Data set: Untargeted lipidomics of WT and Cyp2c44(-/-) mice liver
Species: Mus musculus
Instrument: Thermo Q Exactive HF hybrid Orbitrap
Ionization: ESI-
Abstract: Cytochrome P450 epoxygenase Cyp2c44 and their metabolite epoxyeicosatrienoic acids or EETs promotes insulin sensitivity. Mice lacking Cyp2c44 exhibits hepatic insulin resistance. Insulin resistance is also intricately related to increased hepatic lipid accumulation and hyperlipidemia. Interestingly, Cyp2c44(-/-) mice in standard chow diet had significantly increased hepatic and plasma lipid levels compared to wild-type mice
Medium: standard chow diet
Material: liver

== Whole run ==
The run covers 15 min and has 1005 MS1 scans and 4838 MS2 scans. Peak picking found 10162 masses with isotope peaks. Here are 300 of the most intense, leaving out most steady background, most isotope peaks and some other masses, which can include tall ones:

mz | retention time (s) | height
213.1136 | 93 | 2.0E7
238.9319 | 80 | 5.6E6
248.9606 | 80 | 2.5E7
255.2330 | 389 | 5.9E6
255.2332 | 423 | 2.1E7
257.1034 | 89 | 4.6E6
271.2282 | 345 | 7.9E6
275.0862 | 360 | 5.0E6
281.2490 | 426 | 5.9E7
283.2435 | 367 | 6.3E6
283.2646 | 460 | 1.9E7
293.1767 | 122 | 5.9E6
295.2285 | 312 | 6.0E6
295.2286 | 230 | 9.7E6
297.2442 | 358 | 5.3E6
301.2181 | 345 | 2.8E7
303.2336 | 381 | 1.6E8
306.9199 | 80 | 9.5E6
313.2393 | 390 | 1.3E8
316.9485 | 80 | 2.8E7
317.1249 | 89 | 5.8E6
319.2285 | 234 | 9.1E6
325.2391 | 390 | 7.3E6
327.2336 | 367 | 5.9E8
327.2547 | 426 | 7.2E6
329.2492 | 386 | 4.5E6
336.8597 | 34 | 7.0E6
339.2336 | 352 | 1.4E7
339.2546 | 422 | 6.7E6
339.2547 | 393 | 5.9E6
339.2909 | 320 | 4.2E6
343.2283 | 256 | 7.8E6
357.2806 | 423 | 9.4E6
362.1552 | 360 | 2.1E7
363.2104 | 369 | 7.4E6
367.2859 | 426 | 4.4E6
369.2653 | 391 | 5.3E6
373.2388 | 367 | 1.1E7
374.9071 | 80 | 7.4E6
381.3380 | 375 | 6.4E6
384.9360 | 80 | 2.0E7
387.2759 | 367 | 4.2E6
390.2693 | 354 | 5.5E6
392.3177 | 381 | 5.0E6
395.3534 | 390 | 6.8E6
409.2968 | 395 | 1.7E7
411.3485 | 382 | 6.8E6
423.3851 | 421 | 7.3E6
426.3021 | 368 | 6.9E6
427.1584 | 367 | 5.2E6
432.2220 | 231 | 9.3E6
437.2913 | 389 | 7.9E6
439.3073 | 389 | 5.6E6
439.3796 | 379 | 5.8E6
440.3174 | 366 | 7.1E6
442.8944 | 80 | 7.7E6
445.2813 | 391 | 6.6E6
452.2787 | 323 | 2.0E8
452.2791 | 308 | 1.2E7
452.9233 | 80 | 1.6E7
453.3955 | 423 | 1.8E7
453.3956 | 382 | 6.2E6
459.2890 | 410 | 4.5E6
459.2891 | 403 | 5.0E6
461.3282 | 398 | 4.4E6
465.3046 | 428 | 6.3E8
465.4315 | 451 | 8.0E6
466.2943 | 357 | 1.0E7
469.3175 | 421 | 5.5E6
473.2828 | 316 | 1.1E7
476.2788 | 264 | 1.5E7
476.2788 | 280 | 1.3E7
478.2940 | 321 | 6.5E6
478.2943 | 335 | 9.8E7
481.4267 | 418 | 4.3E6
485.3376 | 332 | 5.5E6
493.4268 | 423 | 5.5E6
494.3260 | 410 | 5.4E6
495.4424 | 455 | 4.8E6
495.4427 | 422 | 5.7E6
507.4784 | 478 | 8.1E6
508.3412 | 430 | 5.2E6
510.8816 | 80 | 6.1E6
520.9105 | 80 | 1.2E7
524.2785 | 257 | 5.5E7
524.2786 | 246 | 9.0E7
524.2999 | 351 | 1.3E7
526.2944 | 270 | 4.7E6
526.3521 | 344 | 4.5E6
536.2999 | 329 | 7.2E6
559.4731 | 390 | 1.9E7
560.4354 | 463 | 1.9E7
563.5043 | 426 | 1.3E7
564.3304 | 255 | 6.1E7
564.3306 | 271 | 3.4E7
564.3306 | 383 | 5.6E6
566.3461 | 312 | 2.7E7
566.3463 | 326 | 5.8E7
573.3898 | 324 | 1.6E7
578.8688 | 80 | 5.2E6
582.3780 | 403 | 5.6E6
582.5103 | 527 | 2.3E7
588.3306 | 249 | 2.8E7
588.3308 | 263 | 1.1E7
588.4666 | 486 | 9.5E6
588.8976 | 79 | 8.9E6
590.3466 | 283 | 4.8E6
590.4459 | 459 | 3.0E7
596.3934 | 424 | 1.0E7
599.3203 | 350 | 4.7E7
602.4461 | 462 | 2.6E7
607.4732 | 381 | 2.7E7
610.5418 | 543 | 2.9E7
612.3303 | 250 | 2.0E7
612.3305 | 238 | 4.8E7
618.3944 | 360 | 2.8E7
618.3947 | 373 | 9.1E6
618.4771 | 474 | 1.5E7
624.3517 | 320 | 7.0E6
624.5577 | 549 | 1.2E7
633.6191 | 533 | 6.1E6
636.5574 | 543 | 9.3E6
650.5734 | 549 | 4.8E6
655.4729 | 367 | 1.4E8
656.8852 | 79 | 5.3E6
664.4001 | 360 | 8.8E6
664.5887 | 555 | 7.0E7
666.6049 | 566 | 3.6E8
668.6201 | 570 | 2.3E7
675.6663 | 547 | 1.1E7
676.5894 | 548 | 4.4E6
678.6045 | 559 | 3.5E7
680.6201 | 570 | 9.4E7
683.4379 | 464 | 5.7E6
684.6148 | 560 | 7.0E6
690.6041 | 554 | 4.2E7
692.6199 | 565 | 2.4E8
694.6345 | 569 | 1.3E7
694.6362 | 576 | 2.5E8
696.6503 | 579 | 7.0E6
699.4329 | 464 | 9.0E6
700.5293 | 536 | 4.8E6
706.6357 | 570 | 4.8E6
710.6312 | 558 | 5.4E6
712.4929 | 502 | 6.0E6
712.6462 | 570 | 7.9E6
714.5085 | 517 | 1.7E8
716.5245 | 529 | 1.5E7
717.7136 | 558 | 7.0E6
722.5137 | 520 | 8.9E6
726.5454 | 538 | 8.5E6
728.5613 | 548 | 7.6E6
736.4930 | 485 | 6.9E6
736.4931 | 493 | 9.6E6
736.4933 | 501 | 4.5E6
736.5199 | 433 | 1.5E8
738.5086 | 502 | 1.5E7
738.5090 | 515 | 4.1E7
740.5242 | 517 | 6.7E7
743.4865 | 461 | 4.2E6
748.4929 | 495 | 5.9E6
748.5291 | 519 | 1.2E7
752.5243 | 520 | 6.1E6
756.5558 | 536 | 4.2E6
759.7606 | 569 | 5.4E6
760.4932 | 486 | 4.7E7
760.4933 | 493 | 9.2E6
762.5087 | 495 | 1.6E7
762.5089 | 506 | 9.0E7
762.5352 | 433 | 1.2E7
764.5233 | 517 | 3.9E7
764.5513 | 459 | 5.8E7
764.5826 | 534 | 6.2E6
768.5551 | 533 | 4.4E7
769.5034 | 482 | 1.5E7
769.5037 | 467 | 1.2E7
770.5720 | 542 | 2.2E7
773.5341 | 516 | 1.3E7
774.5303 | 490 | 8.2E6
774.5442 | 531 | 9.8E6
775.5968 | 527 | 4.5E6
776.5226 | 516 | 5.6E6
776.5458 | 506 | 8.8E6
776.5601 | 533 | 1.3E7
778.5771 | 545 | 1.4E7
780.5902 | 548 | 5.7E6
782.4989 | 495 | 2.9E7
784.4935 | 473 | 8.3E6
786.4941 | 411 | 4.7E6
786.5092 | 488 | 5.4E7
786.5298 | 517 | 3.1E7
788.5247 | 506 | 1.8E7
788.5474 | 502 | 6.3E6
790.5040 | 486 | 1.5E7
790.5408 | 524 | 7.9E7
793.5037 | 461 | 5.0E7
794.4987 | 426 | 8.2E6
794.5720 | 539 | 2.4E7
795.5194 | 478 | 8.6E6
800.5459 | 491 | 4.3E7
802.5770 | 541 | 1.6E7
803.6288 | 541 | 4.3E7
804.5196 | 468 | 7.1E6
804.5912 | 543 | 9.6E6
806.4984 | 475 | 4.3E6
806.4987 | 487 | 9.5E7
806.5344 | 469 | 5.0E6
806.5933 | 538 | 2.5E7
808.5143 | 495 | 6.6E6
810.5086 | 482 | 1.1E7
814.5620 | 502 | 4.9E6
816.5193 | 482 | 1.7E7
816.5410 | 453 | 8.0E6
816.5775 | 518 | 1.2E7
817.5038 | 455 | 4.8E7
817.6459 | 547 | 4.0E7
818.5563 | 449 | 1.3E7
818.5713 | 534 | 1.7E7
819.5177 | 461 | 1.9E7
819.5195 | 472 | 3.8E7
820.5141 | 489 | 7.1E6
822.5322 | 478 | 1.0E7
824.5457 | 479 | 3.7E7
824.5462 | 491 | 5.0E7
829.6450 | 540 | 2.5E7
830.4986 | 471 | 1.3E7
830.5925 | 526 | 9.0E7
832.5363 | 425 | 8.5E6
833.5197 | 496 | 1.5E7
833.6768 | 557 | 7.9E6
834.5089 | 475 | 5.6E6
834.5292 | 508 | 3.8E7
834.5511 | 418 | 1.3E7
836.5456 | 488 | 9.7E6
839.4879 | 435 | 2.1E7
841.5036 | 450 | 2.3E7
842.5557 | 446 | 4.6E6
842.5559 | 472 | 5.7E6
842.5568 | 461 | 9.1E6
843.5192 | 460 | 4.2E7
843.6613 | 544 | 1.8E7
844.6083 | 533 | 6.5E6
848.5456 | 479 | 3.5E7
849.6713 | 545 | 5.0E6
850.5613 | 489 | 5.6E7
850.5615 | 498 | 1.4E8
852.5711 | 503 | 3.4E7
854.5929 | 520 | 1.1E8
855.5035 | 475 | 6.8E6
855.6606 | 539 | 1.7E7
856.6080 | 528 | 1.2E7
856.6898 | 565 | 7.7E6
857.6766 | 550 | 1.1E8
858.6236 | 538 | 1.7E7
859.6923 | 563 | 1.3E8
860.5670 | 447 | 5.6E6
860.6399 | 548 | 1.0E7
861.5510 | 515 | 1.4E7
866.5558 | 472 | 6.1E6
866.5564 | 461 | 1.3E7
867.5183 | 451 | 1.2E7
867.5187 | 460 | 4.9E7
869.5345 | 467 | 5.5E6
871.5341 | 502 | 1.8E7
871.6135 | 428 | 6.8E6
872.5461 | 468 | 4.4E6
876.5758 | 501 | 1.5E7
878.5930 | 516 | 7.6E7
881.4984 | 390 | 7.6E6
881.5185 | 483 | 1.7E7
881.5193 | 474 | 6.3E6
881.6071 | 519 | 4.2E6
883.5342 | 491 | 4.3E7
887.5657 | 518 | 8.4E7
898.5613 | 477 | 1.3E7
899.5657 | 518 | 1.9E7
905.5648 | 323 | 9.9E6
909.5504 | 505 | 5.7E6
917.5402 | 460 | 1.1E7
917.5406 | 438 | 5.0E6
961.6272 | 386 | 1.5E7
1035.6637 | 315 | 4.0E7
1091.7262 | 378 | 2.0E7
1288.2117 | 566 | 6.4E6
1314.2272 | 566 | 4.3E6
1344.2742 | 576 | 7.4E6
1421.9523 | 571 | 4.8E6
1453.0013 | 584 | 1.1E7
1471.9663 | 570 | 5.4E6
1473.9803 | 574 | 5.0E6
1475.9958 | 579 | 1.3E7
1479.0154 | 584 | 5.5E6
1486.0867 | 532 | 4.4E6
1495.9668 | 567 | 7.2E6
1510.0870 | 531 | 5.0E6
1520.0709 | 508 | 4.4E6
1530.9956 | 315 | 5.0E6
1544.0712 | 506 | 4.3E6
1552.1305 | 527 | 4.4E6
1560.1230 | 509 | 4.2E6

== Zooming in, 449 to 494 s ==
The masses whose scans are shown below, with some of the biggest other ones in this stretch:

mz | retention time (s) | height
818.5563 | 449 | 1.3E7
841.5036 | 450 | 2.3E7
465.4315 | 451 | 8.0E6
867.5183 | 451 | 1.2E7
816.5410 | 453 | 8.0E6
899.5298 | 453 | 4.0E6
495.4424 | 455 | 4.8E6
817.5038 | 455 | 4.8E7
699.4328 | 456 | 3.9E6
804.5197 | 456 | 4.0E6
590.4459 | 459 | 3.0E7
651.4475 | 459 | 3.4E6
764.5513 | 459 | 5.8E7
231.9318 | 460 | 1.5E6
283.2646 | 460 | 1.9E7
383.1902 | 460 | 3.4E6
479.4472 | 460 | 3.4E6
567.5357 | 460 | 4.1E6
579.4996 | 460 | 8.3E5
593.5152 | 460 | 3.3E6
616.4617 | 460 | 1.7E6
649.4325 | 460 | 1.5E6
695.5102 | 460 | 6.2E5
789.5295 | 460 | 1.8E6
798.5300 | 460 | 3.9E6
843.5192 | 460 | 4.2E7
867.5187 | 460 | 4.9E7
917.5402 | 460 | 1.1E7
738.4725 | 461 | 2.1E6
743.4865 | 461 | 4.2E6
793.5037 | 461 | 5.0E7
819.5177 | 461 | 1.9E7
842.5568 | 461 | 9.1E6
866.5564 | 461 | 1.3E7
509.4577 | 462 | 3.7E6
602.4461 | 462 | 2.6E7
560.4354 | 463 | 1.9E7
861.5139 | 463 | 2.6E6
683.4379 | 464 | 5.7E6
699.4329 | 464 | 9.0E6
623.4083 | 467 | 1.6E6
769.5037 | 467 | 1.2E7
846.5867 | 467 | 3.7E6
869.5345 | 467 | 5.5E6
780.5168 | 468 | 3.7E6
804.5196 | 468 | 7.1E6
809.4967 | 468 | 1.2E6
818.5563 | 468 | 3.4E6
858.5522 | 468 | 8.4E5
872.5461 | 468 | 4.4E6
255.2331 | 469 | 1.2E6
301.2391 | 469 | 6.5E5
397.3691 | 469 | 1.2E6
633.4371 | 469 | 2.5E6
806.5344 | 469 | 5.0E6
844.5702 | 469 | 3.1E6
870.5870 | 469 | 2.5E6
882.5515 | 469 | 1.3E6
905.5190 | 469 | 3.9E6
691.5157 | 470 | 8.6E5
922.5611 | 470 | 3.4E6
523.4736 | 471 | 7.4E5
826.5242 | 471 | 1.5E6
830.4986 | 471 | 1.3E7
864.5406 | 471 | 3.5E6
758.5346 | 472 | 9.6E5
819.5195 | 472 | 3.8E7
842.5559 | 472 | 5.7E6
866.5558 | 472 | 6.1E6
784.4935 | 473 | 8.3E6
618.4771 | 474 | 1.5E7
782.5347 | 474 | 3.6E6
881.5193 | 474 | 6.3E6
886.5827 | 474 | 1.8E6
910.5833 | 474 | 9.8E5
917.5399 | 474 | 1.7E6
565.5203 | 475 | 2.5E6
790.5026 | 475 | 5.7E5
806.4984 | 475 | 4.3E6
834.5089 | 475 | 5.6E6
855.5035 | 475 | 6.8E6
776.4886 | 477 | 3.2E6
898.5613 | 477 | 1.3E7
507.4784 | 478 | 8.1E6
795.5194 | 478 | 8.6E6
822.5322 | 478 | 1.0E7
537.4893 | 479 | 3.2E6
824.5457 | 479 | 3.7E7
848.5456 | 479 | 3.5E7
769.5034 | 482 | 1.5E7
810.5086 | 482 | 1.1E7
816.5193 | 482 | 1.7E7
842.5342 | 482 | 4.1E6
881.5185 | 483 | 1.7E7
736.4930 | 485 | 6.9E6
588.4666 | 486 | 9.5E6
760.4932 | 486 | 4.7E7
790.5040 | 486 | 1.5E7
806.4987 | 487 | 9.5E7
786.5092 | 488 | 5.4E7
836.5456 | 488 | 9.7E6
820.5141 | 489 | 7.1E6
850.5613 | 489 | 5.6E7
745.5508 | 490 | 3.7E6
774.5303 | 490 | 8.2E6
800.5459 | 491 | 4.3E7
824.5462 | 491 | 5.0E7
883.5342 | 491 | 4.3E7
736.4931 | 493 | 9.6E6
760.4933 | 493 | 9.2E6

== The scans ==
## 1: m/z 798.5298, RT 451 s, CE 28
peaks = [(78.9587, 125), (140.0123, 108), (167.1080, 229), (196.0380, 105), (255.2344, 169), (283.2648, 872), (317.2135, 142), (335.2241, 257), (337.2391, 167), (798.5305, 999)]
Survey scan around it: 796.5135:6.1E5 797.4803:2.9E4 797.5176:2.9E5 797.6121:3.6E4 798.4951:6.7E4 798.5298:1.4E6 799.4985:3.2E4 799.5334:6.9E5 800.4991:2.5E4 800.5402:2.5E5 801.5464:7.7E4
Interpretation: Likely the lipid PE 38:4;O2 (C43H78NO10P, [M-H]-).
Peak formulas, by exact mass: 78.9587 O3P- | 140.0123 C2H7NO4P- | 167.1080 C10H15O2- | 196.0380 C5H11NO5P- | 255.2344 C16H31O2- | 283.2648 C18H35O2- | 317.2135 C20H29O3- | 335.2241 C20H31O4- | 337.2391 C20H33O4- | 798.5305 C43H77NO10P- (precursor)

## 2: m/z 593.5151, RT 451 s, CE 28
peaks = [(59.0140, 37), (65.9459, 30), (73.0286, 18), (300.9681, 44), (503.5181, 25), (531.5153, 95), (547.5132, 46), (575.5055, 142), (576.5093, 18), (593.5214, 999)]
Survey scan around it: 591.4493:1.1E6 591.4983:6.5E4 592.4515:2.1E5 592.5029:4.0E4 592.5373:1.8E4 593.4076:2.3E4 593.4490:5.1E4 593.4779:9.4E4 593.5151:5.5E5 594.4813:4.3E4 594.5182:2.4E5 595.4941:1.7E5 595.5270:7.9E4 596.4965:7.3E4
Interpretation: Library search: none. No formula scored well. Precursor loses H2O to 575.5055. Fragments with one fitting formula: 59.0140 C2H3O2-.

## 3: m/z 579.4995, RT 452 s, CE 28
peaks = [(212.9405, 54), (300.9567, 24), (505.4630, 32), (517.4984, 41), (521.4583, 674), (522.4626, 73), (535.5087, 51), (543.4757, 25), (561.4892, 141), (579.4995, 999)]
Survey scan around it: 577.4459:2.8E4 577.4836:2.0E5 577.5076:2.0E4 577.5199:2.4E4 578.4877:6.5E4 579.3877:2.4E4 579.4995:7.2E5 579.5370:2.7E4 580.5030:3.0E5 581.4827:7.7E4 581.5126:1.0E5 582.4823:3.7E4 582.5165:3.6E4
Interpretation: Likely formula C36H68O5 ([M-H]-, ion C36H67O5-).
Peak formulas, by exact mass: 505.4630 C33H61O3- | 517.4984 C35H65O2- | 521.4583 C33H61O4- | 535.5087 C35H67O3- | 561.4892 C36H65O4- | 579.4995 C36H67O5- (precursor)

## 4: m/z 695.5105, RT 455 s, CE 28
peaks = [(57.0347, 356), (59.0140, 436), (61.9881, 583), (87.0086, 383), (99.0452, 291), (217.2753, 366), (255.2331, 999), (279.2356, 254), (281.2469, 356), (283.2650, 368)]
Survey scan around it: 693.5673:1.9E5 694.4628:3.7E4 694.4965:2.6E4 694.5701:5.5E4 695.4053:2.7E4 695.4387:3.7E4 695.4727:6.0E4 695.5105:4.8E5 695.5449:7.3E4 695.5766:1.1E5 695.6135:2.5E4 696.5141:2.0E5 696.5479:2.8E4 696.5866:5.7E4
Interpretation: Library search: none. No formula scored well. Fragments with one fitting formula: 99.0452 C5H7O2-, 87.0086 C3H3O3-, 59.0140 C2H3O2-, 57.0347 C3H5O-.

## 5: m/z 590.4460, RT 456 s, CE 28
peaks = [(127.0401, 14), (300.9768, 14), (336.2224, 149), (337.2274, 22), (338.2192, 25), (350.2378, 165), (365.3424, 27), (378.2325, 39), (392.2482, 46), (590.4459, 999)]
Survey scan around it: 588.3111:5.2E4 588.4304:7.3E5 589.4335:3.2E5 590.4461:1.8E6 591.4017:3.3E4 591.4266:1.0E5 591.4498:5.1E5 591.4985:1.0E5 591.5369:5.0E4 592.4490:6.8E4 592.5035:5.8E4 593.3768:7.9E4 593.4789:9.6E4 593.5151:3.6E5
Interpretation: Ion formula probably C32H64NO6S-.
Possible structures for C32H65NO6S [M-H]- (probability): CC(C)CCCCCCCCCCCC(O)C(CS(=O)(=O)O)NC(=O)C(O)CCCCCCCCCCC(C)C, p=0.08 | CCCCCCCCCCCCCCC(O)C(CS(=O)(=O)O)NC(=O)C(O)CCCCCCCCCCCCC, p=0.04 | none of these, p=0.88
Peak formulas, by exact mass: 127.0401 C6H7O3- | 336.2224 C16H34NO4S- | 350.2378 C17H36NO4S- | 365.3424 C24H45O2- | 378.2325 C18H36NO5S- | 392.2482 C19H38NO5S- | 590.4459 C32H64NO6S- (precursor)

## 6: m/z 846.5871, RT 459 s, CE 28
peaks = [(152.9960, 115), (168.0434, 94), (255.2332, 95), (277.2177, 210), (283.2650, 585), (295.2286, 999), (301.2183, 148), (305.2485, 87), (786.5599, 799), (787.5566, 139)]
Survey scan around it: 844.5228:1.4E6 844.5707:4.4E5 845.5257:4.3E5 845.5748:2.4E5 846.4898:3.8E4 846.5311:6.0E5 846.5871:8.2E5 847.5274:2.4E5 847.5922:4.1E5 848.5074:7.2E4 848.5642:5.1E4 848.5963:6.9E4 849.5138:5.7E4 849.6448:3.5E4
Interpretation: Likely formula C44H84NO9P ([M+HCOO]-, ion C45H85NO11P-). Likely class: Glycerophospholipids.
Peak formulas, by exact mass: 152.9960 C3H6O5P- | 168.0434 C4H11NO4P- | 255.2332 C16H31O2- | 277.2177 C18H29O2- | 283.2650 C18H35O2- | 295.2286 C18H31O3- | 301.2183 C20H29O2- | 305.2485 C20H33O2-

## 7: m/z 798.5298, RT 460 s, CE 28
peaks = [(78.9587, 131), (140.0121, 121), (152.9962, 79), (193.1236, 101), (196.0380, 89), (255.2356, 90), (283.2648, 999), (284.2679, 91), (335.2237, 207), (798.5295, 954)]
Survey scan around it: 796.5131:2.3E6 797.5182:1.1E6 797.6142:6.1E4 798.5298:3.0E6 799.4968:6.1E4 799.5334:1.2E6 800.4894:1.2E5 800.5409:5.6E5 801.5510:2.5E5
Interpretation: Likely the lipid PE 38:4;O2 (C43H78NO10P, [M-H]-).
Peak formulas, by exact mass: 78.9587 O3P- | 140.0121 C2H7NO4P- | 152.9962 C3H6O5P- | 193.1236 C12H17O2- | 196.0380 C5H11NO5P- | 283.2648 C18H35O2- | 335.2237 C20H31O4- | 798.5295 C43H77NO10P- (precursor)

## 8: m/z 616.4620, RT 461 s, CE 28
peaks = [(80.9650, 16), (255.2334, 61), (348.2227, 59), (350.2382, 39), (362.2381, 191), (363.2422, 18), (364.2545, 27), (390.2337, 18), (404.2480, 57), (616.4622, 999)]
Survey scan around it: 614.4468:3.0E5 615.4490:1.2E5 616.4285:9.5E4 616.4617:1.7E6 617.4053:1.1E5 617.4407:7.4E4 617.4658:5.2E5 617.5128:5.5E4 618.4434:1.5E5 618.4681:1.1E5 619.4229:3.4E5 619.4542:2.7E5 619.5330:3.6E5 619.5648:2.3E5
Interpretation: Ion formula probably C34H66NO6S-. This spectrum alone may not be enough to confirm it.
Possible structures for C34H67NO6S [M-H]- (probability): Flavocristamide A, CC(C)CCCCCCCCCC=CC(O)C(CS(=O)(=O)O)NC(=O)CC(O)CCCCCCCCCCCC(C)C, p=0.22 | CCCCCCCCCCCCC=CC(O)C(CS(=O)(=O)O)NC(=O)C(O)CCCCCCCCCCCCCCC, p=0.03 | none of these, p=0.75
Peak formulas, by exact mass: 80.9650 HO3S- | 255.2334 C16H31O2- | 348.2227 C17H34NO4S- | 350.2382 C17H36NO4S- | 362.2381 C18H36NO4S- | 364.2545 C18H38NO4S- | 390.2337 C19H36NO5S- | 404.2480 C20H38NO5S- | 616.4622 C34H66NO6S- (precursor)

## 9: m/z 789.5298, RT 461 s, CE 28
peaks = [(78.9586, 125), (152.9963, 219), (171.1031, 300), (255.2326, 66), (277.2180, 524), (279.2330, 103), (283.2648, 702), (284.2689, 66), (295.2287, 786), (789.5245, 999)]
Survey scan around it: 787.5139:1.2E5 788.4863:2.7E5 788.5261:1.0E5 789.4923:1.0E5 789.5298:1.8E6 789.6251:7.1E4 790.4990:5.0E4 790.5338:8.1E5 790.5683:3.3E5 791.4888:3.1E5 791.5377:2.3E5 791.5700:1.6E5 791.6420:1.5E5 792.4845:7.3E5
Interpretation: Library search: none. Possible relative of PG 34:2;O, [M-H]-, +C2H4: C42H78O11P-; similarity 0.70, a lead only. No formula scored well. Fragments with one fitting formula: 171.1031 C9H15O3-.

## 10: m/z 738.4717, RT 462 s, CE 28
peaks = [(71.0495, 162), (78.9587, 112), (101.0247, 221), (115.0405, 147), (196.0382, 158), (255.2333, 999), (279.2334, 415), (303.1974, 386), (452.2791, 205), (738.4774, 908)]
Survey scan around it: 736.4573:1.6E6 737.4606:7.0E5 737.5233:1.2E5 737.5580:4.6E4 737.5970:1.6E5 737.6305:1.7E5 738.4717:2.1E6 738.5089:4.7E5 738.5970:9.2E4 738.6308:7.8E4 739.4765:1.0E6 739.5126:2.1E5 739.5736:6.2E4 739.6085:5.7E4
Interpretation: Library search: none. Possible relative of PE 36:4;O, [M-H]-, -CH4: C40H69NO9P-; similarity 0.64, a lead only. Tentative formulas, best first: C42H64N3O8- 0.15. Fragments with one fitting formula: 115.0405 C5H7O3-, 101.0247 C4H5O3-.

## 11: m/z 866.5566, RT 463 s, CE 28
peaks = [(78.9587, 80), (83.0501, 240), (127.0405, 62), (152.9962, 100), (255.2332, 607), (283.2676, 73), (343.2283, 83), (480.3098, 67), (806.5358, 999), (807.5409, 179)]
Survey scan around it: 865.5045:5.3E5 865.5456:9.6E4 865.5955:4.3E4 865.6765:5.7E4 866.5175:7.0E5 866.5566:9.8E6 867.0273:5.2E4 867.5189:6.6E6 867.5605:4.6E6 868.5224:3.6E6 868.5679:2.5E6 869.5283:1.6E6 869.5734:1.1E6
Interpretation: Likely the lipid PC 38:6;O (C46H80NO9P, [M+HCOO]-).
Peak formulas, by exact mass: 78.9587 O3P- | 83.0501 C5H7O- | 127.0405 C6H7O3- | 152.9962 C3H6O5P- | 255.2332 C16H31O2- | 343.2283 C22H31O3- | 480.3098 C23H47NO7P- | 806.5358 C45H77NO9P-

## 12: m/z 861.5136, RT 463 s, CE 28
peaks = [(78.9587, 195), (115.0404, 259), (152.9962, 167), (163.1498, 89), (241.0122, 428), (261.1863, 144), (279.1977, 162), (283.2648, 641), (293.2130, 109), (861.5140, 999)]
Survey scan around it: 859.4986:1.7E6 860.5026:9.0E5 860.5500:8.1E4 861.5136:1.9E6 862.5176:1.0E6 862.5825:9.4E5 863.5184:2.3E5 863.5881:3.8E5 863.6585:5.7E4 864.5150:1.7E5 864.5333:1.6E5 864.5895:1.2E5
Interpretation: Ion formula probably C44H78O14P-.
Peak formulas, by exact mass: 78.9587 O3P- | 115.0404 C5H7O3- | 152.9962 C3H6O5P- | 163.1498 C12H19- | 241.0122 C6H10O8P- | 261.1863 C17H25O2- | 279.1977 C17H27O3- | 283.2648 C18H35O2- | 293.2130 C18H29O3- | 861.5140 C44H78O14P- (precursor)

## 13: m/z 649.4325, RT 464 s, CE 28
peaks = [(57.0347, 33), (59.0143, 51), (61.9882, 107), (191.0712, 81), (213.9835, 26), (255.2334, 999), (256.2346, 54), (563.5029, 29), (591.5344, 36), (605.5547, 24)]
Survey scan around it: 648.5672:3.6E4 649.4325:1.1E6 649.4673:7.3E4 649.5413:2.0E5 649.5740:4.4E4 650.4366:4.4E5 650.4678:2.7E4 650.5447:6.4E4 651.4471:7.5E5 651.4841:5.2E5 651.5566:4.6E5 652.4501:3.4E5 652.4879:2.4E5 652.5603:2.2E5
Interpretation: Ion formula probably C37H61O9-.
Peak formulas, by exact mass: 59.0143 C2H3O2- | 191.0712 C11H11O3- | 255.2334 C16H31O2-

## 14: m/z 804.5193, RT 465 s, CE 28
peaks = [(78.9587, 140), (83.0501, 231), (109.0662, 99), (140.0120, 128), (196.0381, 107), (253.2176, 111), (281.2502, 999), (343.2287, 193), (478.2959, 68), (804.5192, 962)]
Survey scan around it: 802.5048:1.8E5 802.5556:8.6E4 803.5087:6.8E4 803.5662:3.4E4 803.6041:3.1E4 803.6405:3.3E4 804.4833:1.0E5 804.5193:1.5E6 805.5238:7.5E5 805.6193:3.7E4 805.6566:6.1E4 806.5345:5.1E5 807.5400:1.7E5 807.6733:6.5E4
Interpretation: Likely the lipid PE 40:7;O (C45H76NO9P, [M-H]-).
Peak formulas, by exact mass: 78.9587 O3P- | 83.0501 C5H7O- | 109.0662 C7H9O- | 140.0120 C2H7NO4P- | 196.0381 C5H11NO5P- | 253.2176 C16H29O2- | 281.2502 C18H33O2- | 343.2287 C22H31O3- | 804.5192 C45H75NO9P- (precursor)

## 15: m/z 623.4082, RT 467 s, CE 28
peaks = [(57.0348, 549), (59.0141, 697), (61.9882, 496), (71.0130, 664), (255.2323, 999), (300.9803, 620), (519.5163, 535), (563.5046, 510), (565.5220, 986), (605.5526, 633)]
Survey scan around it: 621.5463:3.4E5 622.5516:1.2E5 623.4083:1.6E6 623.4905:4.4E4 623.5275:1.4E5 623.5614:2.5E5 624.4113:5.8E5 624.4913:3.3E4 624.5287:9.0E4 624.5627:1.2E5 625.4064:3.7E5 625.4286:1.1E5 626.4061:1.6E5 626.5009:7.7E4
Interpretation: Ion formula probably C36H60ClO6-. This ion alone may not settle the call.

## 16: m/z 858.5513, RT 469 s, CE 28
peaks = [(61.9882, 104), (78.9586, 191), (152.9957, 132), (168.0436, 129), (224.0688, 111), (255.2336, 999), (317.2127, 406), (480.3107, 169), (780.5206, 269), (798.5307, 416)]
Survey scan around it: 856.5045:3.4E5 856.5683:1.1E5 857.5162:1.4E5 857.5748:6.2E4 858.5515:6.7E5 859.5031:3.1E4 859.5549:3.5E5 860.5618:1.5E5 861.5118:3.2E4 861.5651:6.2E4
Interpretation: Ion formula probably C45H81NO12P-.
Peak formulas, by exact mass: 78.9586 O3P- | 152.9957 C3H6O5P- | 168.0436 C4H11NO4P- | 224.0688 C7H15NO5P- | 255.2336 C16H31O2- | 317.2127 C20H29O3- | 480.3107 C23H47NO7P- | 780.5206 C43H75NO9P- | 798.5307 C43H77NO10P-

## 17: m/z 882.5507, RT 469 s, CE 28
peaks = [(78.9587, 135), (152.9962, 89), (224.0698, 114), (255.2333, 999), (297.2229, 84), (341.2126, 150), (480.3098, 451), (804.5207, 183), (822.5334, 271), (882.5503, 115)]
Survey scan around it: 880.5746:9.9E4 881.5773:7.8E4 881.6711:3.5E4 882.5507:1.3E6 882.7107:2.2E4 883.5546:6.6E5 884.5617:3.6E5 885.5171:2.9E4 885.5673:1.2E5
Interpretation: Likely formula C46H80NO10P ([M+HCOO]-, ion C47H81NO12P-).
Peak formulas, by exact mass: 78.9587 O3P- | 152.9962 C3H6O5P- | 224.0698 C7H15NO5P- | 255.2333 C16H31O2- | 297.2229 C21H29O- | 341.2126 C22H29O3- | 480.3098 C23H47NO7P- | 804.5207 C45H75NO9P- | 822.5334 C45H77NO10P- | 882.5503 C47H81NO12P- (precursor)

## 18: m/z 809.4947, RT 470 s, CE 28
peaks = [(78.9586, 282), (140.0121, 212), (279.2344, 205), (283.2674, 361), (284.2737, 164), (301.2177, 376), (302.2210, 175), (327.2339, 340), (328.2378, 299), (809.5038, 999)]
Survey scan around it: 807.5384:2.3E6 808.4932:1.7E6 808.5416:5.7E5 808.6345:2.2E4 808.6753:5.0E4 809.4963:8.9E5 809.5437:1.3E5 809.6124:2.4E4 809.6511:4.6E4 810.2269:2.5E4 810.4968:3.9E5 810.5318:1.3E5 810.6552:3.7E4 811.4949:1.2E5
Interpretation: Composition C47H71NO8P-; not identified further. What was isolated is the M+1 isotope of that ion.

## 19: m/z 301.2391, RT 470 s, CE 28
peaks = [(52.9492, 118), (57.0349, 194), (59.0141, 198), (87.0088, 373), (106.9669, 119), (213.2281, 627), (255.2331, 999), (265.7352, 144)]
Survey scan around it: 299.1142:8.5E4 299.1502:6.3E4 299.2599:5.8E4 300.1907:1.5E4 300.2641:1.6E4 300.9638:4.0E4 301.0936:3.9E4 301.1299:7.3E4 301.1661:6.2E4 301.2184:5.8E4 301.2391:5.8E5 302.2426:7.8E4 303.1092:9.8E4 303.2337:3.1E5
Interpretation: Composition C17H33O4-; not identified further.
Peak formulas, by exact mass: 57.0349 C3H5O- | 59.0141 C2H3O2- | 87.0088 C3H3O3- | 255.2331 C16H31O2-

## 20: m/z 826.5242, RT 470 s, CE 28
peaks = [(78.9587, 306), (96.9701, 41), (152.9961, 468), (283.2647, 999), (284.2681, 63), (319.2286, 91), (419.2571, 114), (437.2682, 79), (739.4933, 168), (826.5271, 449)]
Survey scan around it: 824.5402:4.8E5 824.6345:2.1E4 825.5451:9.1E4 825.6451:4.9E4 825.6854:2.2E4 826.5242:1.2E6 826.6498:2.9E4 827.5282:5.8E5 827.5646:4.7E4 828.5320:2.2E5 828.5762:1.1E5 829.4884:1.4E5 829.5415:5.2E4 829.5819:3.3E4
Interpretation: Composition C44H77NO11P-; not identified further.
Peak formulas, by exact mass: 78.9587 O3P- | 96.9701 H2O4P- | 152.9961 C3H6O5P- | 283.2647 C18H35O2- | 319.2286 C20H31O3- | 419.2571 C21H40O6P- | 437.2682 C21H42O7P- | 739.4933 C41H72O9P- | 826.5271 C44H77NO11P- (precursor)

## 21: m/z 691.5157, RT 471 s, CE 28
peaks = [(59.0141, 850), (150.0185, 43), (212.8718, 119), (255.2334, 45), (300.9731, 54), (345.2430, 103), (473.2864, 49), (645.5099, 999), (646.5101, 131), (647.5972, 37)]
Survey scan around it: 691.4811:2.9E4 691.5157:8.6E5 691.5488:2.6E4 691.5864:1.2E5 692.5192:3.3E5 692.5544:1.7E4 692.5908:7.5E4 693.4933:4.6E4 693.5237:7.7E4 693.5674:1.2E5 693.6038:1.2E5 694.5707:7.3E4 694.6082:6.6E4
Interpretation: Ion formula probably C41H71O8-.
Peak formulas, by exact mass: 59.0141 C2H3O2- | 255.2334 C16H31O2- | 345.2430 C22H33O3- | 645.5099 C40H69O6-

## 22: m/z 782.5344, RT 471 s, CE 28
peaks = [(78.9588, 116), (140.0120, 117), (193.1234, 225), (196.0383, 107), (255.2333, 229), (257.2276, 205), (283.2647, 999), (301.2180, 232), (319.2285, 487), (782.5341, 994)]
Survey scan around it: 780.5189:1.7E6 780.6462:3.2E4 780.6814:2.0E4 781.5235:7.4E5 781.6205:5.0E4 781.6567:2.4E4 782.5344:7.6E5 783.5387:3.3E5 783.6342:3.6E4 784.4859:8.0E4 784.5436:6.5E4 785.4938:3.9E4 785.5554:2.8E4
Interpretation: Tentative: PE 38:4;O (C43H78NO9P, [M-H]-).
Peak formulas, by exact mass: 78.9588 O3P- | 140.0120 C2H7NO4P- | 196.0383 C5H11NO5P- | 257.2276 C19H29- | 283.2647 C18H35O2- | 301.2180 C20H29O2- | 319.2285 C20H31O3- | 782.5341 C43H77NO9P- (precursor)

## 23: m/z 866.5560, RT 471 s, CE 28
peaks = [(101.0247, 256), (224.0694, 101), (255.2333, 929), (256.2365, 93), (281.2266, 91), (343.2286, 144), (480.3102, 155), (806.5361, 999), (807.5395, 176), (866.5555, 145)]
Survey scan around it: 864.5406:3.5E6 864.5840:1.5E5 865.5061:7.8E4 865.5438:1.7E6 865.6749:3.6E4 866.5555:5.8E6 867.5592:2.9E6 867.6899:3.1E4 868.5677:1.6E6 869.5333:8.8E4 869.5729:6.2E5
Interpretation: Likely the lipid PC 38:6;O (C46H80NO9P, [M+HCOO]-).
Peak formulas, by exact mass: 101.0247 C4H5O3- | 224.0694 C7H15NO5P- | 255.2333 C16H31O2- | 281.2266 C14H34O3P- | 343.2286 C22H31O3- | 480.3102 C23H47NO7P- | 806.5361 C45H77NO9P- | 866.5555 C47H81NO11P- (precursor)

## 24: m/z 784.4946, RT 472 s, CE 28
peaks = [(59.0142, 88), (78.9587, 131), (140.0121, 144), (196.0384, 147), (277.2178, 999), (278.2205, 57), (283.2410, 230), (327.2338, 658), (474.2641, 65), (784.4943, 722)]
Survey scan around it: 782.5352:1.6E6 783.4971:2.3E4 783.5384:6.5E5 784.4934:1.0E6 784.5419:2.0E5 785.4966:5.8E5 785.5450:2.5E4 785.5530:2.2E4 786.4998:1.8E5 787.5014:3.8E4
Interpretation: phosphatidylethanolamine; PE 18:3_22:6; C45H72NO8P; [M-H]-. Double-bond positions are not determined.
Peak formulas, by exact mass: 59.0142 C2H3O2- | 78.9587 O3P- | 140.0121 C2H7NO4P- | 196.0384 C5H11NO5P- | 277.2178 C18H29O2- | 327.2338 C22H31O2- | 784.4943 C45H71NO8P- (precursor)

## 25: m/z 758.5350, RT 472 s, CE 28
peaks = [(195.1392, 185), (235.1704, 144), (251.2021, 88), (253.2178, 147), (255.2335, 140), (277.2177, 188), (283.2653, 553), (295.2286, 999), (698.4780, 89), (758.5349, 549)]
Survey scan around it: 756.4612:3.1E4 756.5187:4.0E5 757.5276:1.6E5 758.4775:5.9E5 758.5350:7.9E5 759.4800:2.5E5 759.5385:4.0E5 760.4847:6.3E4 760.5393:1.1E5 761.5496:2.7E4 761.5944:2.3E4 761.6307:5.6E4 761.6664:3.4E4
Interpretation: Lipid PE 36:2;O (C41H78NO9P, [M-H]-); chains and positions are not fixed.
Peak formulas, by exact mass: 195.1392 C12H19O2- | 235.1704 C15H23O2- | 251.2021 C16H27O2- | 253.2178 C16H29O2- | 255.2335 C16H31O2- | 277.2177 C18H29O2- | 283.2653 C18H35O2- | 295.2286 C18H31O3- | 698.4780 C38H69NO8P- | 758.5349 C41H77NO9P- (precursor)

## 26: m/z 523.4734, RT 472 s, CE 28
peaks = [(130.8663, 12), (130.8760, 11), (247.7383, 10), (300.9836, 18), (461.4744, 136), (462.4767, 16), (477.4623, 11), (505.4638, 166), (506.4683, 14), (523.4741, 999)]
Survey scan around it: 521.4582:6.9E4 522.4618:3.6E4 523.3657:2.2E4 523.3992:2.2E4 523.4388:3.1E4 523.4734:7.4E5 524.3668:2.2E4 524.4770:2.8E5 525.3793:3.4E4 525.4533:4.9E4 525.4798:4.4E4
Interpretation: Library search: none. Tentative formulas, best first: C33H63O4- 0.96. If C33H63O4-: assigned product ions: 505.4638 C33H61O3-, 461.4744 C32H61O-. Precursor loses H2O to 505.4638.

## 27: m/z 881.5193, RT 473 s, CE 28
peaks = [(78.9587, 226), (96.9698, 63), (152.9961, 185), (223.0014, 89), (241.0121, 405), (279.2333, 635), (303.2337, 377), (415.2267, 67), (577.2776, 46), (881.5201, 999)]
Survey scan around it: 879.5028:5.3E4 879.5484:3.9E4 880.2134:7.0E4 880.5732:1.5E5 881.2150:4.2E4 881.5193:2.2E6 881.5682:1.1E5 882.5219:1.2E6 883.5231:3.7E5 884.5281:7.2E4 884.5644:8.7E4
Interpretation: Lipid: PI 18:2_20:4 (C47H79O13P, [M-H]-).
Peak formulas, by exact mass: 78.9587 O3P- | 96.9698 H2O4P- | 152.9961 C3H6O5P- | 223.0014 C6H8O7P- | 241.0121 C6H10O8P- | 279.2333 C18H31O2- | 303.2337 C20H31O2- | 415.2267 C21H36O6P- | 577.2776 C27H46O11P- | 881.5201 C47H78O13P- (precursor)

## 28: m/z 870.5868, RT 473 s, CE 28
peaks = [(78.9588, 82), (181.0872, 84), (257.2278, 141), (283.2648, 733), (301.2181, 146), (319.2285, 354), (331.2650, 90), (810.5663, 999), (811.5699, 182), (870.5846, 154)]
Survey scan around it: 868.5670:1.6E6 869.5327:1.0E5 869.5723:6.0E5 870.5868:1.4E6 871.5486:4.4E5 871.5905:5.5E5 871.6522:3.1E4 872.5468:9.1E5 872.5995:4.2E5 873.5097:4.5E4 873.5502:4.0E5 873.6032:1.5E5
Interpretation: Likely formula C46H84NO9P ([M+HCOO]-, ion C47H85NO11P-). Likely class: Glycerophospholipids.
Peak formulas, by exact mass: 78.9588 O3P- | 181.0872 C10H13O3- | 257.2278 C19H29- | 283.2648 C18H35O2- | 301.2181 C20H29O2- | 319.2285 C20H31O3- | 331.2650 C22H35O2- | 810.5663 C45H81NO9P- | 870.5846 C47H85NO11P- (precursor)

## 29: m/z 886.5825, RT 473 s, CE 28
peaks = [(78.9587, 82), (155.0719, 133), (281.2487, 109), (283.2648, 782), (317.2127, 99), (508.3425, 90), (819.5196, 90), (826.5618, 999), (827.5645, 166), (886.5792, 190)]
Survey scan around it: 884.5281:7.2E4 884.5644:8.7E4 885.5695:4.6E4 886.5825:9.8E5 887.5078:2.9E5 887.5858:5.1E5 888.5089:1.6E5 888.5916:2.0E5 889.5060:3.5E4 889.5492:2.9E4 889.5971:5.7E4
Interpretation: Likely the lipid PC 38:4;O2 (C46H84NO10P, [M+HCOO]-).
Peak formulas, by exact mass: 78.9587 O3P- | 155.0719 C8H11O3- | 281.2487 C18H33O2- | 283.2648 C18H35O2- | 317.2127 C20H29O3- | 508.3425 C25H51NO7P- | 819.5196 C46H76O10P- | 826.5618 C45H81NO10P- | 886.5792 C47H85NO12P- (precursor)

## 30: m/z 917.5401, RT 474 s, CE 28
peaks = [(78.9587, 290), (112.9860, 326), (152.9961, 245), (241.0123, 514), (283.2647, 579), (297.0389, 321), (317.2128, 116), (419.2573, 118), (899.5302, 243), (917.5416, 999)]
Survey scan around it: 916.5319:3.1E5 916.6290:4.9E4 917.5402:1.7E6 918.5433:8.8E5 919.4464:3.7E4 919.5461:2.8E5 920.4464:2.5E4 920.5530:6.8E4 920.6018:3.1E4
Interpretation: Likely the lipid PI 38:4;O2 (C47H83O15P, [M-H]-).
Peak formulas, by exact mass: 78.9587 O3P- | 152.9961 C3H6O5P- | 241.0123 C6H10O8P- | 283.2647 C18H35O2- | 297.0389 C9H14O9P- | 317.2128 C20H29O3- | 419.2573 C21H40O6P- | 899.5302 C47H80O14P- | 917.5416 C47H82O15P- (precursor)

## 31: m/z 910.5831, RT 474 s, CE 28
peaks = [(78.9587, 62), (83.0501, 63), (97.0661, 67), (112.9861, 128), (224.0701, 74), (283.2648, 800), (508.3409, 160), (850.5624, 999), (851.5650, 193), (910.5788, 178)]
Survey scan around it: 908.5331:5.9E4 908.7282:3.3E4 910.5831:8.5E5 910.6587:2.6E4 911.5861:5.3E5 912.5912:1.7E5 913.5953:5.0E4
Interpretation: Likely the lipid PC 40:6;O2 (C48H84NO10P, [M+HCOO]-).
Peak formulas, by exact mass: 78.9587 O3P- | 83.0501 C5H7O- | 97.0661 C6H9O- | 224.0701 C7H15NO5P- | 283.2648 C18H35O2- | 508.3409 C25H51NO7P- | 850.5624 C47H81NO10P- | 910.5788 C49H85NO12P- (precursor)

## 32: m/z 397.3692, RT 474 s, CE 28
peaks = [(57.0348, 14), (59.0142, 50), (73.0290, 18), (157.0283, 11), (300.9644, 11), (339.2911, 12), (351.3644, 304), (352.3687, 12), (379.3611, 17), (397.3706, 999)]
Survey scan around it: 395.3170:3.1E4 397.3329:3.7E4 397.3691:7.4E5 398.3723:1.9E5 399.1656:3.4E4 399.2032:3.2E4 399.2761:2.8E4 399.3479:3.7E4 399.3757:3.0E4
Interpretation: Composition C25H49O3-; not identified further.
Peak formulas, by exact mass: 57.0348 C3H5O- | 59.0142 C2H3O2- | 73.0290 C3H5O2- | 351.3644 C24H47O- | 397.3706 C25H49O3- (precursor)

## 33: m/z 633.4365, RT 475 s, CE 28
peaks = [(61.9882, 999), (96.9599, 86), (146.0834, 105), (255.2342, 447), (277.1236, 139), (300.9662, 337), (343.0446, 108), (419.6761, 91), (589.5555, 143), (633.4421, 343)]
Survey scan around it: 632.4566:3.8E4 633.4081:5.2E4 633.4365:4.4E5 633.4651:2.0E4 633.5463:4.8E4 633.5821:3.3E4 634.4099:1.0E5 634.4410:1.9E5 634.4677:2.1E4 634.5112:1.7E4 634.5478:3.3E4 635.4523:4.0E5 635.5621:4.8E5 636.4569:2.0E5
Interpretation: Ion formula probably C37H61O8-. This ion alone may not settle the call.

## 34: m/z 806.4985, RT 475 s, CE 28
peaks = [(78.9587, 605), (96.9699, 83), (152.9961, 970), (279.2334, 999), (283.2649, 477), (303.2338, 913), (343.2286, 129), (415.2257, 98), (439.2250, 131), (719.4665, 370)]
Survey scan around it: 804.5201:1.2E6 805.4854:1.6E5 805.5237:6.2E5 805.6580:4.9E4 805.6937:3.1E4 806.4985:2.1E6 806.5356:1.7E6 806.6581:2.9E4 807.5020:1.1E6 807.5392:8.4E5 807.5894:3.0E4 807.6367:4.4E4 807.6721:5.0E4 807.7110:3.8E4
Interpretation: Level 3: PS 18:2_20:4 | C44H74NO10P | [M-H]-.
Peak formulas, by exact mass: 78.9587 O3P- | 96.9699 H2O4P- | 152.9961 C3H6O5P- | 279.2334 C18H31O2- | 283.2649 C18H35O2- | 303.2338 C20H31O2- | 343.2286 C22H31O3- | 415.2257 C21H36O6P- | 439.2250 C23H36O6P- | 719.4665 C41H68O8P-

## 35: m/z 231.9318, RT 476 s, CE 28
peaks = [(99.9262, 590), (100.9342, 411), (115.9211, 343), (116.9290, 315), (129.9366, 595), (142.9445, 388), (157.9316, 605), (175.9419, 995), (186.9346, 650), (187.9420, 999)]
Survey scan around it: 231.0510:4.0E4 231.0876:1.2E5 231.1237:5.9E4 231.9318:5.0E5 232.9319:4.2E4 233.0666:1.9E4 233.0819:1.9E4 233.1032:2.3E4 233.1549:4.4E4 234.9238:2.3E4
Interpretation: Reads as inorganic or metal-containing ion.

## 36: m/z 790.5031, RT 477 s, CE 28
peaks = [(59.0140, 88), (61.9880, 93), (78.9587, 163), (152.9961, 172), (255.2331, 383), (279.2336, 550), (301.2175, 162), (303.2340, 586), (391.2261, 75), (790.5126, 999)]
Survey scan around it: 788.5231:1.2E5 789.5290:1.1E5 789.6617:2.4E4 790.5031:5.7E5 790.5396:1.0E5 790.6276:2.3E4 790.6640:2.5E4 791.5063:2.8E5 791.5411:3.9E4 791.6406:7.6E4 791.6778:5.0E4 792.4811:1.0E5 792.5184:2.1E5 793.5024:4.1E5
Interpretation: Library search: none. No formula scored well. Fragments with one fitting formula: 59.0140 C2H3O2-.

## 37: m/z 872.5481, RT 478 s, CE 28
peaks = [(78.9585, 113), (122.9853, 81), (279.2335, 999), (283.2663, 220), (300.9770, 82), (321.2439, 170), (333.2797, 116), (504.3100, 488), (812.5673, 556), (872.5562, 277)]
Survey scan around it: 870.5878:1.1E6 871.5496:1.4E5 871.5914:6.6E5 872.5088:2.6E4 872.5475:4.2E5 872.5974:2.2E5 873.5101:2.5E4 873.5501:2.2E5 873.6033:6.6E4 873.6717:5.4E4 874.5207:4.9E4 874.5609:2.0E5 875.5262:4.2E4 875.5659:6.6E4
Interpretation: Likely formula C48H78NO8P ([M+HCOO]-, ion C49H79NO10P-). Likely class: Glycerophospholipids. This scan alone may not settle the call.
Peak formulas, by exact mass: 78.9585 O3P- | 122.9853 C2H4O4P- | 279.2335 C18H31O2- | 300.9770 C10H6O9P- | 321.2439 C20H33O3- | 333.2797 C22H37O2- | 504.3100 C25H47NO7P- | 872.5562 C49H79NO10P- (precursor)

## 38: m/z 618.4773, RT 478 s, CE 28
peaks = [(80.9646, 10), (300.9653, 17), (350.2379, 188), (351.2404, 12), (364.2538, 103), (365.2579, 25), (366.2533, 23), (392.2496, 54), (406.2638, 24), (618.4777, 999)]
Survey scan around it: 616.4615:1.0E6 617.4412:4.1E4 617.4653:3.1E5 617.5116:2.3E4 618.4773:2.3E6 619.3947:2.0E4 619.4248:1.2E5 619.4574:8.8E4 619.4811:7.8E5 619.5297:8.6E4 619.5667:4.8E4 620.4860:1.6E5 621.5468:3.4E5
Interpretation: Likely formula C34H69NO6S ([M-H]-, ion C34H68NO6S-).
Possible structures for C34H69NO6S [M-H]- (probability): Sulfobacin A, CC(C)CCCCCCCCCCCC(O)CC(=O)NC(CS(=O)(=O)O)C(O)CCCCCCCCCCCC(C)C, p=0.49 | none of these, p=0.51
Peak formulas, by exact mass: 80.9646 HO3S- | 350.2379 C17H36NO4S- | 364.2538 C18H38NO4S- | 392.2496 C19H38NO5S- | 406.2638 C20H40NO5S- | 618.4777 C34H68NO6S- (precursor)

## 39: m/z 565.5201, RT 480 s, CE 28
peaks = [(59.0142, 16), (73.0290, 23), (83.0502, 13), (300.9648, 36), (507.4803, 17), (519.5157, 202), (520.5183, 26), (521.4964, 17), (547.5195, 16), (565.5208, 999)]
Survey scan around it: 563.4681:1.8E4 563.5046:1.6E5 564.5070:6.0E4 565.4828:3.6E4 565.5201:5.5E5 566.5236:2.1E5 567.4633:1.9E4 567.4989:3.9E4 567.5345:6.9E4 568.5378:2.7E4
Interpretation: Composition C36H69O4-; not identified further.
Peak formulas, by exact mass: 59.0142 C2H3O2- | 73.0290 C3H5O2- | 83.0502 C5H7O- | 507.4803 C33H63O3- | 519.5157 C35H67O2- | 521.4964 C34H65O3- | 565.5208 C36H69O4- (precursor)

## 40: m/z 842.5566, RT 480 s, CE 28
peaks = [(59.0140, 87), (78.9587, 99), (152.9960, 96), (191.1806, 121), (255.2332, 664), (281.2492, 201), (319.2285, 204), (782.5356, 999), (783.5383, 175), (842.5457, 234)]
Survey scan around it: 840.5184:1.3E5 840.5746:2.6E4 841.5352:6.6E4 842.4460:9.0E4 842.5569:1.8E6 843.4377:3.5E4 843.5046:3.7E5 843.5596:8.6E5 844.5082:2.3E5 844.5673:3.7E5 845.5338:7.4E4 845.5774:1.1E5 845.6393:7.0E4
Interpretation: Composition C45H81NO11P-; not identified further.
Peak formulas, by exact mass: 59.0140 C2H3O2- | 78.9587 O3P- | 152.9960 C3H6O5P- | 191.1806 C14H23- | 255.2332 C16H31O2- | 281.2492 C18H33O2- | 319.2285 C20H31O3- | 782.5356 C43H77NO9P-

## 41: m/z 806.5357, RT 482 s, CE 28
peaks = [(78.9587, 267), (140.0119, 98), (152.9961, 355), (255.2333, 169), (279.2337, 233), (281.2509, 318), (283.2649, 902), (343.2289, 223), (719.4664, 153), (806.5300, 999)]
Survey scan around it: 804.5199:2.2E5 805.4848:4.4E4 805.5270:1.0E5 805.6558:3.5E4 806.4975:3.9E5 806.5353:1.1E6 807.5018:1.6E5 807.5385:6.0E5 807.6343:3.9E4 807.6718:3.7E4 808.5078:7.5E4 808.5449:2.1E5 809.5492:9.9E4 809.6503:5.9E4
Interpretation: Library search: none. No formula scored well.

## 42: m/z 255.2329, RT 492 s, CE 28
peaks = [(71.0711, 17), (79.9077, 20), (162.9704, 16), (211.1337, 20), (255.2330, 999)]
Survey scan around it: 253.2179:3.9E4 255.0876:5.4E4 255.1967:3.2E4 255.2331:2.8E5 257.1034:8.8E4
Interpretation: Ion formula probably C16H31O2-. May be an in-source fragment.

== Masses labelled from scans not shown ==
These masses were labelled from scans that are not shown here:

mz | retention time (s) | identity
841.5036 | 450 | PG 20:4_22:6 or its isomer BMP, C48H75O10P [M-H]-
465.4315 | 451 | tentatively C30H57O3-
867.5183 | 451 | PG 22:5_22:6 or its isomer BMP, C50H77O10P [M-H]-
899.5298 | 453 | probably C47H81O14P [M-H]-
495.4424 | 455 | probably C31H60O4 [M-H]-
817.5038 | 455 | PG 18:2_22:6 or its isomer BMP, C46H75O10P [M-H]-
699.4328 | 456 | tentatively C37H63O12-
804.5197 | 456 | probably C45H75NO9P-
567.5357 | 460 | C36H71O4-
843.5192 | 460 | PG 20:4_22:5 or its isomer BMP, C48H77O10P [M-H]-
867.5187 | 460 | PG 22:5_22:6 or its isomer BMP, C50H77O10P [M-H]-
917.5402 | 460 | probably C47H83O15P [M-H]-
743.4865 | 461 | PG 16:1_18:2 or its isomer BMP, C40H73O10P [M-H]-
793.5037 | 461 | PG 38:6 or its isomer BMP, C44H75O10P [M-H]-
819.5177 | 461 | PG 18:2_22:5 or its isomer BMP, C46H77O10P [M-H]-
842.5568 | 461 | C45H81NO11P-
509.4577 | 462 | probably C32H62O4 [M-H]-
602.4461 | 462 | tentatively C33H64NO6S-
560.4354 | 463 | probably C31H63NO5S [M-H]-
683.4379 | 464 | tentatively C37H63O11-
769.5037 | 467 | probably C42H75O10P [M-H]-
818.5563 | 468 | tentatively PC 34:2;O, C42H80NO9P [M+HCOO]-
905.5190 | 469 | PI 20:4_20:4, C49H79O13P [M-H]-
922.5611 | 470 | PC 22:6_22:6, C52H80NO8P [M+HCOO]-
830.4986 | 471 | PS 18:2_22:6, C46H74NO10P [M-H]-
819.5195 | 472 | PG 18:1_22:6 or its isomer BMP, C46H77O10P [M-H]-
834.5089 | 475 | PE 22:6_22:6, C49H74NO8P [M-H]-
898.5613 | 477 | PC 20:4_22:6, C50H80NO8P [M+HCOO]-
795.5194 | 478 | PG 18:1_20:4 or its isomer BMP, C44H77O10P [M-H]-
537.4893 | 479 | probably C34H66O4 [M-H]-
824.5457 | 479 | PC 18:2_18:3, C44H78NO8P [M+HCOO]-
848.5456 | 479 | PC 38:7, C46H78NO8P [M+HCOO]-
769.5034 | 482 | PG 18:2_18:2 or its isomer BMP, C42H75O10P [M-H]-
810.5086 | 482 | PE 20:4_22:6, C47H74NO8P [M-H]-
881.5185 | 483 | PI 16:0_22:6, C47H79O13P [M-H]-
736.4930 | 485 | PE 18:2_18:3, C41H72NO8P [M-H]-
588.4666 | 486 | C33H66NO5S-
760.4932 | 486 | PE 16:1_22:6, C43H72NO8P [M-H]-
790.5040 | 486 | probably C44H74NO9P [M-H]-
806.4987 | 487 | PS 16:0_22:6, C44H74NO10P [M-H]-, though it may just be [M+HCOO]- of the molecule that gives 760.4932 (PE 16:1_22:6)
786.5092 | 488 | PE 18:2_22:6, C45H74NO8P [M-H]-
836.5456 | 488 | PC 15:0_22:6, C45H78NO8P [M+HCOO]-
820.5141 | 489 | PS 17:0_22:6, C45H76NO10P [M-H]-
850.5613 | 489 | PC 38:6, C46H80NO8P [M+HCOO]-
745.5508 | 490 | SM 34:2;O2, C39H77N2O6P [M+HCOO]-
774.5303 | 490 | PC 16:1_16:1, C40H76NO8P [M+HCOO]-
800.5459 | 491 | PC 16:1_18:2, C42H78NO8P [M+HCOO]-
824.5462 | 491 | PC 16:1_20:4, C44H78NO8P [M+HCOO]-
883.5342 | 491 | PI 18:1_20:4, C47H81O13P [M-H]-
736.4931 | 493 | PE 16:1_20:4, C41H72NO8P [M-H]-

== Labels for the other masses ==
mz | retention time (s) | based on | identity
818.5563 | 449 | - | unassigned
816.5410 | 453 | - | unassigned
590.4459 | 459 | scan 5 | tentatively C32H64NO6S-
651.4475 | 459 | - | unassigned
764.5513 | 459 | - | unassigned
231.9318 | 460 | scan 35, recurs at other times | probably an inorganic or metal-containing ion (perhaps background, or a peak's tail)
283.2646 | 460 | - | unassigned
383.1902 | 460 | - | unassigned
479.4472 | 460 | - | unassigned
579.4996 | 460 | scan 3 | probably C36H68O5 [M-H]-
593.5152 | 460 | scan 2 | unassigned
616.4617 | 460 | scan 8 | tentatively C34H66NO6S-
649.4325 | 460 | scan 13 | tentatively C37H61O9-
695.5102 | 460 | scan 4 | unassigned
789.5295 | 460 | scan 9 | unassigned
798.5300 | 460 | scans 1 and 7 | likely PE 38:4;O2, C43H78NO10P [M-H]-
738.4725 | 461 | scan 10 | unassigned
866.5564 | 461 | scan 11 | likely PC 38:6;O, C46H80NO9P [M+HCOO]-
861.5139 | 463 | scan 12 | tentatively C44H78O14P-
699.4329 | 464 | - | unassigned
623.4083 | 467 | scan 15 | tentatively C36H60ClO6-
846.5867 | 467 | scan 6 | probably C44H84NO9P [M+HCOO]-
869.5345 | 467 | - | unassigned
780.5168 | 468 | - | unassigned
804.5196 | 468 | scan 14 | likely PE 40:7;O, C45H76NO9P [M-H]-
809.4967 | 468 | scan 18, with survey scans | probably an isotope peak of 808.4930
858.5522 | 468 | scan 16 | tentatively C45H81NO12P-
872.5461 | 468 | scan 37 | probably C48H78NO8P [M+HCOO]-
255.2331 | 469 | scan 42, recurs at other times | tentatively C16H31O2- (perhaps background, or a peak's tail)
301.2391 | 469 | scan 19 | C17H33O4-
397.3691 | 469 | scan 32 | C25H49O3-
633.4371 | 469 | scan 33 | tentatively C37H61O8-
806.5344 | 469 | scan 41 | unassigned
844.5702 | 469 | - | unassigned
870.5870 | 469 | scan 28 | probably C46H84NO9P [M+HCOO]-
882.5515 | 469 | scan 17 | probably C46H80NO10P [M+HCOO]-
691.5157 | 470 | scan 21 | tentatively C41H71O8-
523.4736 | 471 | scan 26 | unassigned
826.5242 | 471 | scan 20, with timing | C44H77NO11P-, though it may just be [M-H+HCOONa]- of the molecule that gives 758.5346 (PE 36:2;O)
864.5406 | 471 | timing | probably [M-H+CH3COONa]- of the molecule that gives 782.5347 (tentatively PE 38:4;O or an isomer)
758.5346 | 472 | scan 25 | PE 36:2;O, C41H78NO9P [M-H]-
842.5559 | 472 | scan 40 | C45H81NO11P-
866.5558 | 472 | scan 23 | likely PC 38:6;O, C46H80NO9P [M+HCOO]-
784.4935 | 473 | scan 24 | PE 18:3_22:6, C45H72NO8P [M-H]-
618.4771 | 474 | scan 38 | probably C34H69NO6S [M-H]-
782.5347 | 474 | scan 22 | tentatively PE 38:4;O or an isomer, C43H78NO9P [M-H]-
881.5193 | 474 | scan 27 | PI 18:2_20:4, C47H79O13P [M-H]-
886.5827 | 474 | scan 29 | likely PC 38:4;O2, C46H84NO10P [M+HCOO]-
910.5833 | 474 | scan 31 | likely PC 40:6;O2, C48H84NO10P [M+HCOO]-
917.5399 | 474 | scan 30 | likely PI 38:4;O2, C47H83O15P [M-H]-
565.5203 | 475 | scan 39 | C36H69O4-
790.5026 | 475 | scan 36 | unassigned
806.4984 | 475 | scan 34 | PS 18:2_20:4, C44H74NO10P [M-H]-
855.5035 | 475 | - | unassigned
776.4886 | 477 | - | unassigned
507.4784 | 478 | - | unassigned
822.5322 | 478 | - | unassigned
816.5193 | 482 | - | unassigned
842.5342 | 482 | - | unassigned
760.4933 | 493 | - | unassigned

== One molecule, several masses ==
- At 474 s, 2 masses probably come from one molecule, tentatively PE 38:4;O or an isomer (C43H78NO9P): 782.5347 [M-H]- and 864.5406 [M-H+CH3COONa]-.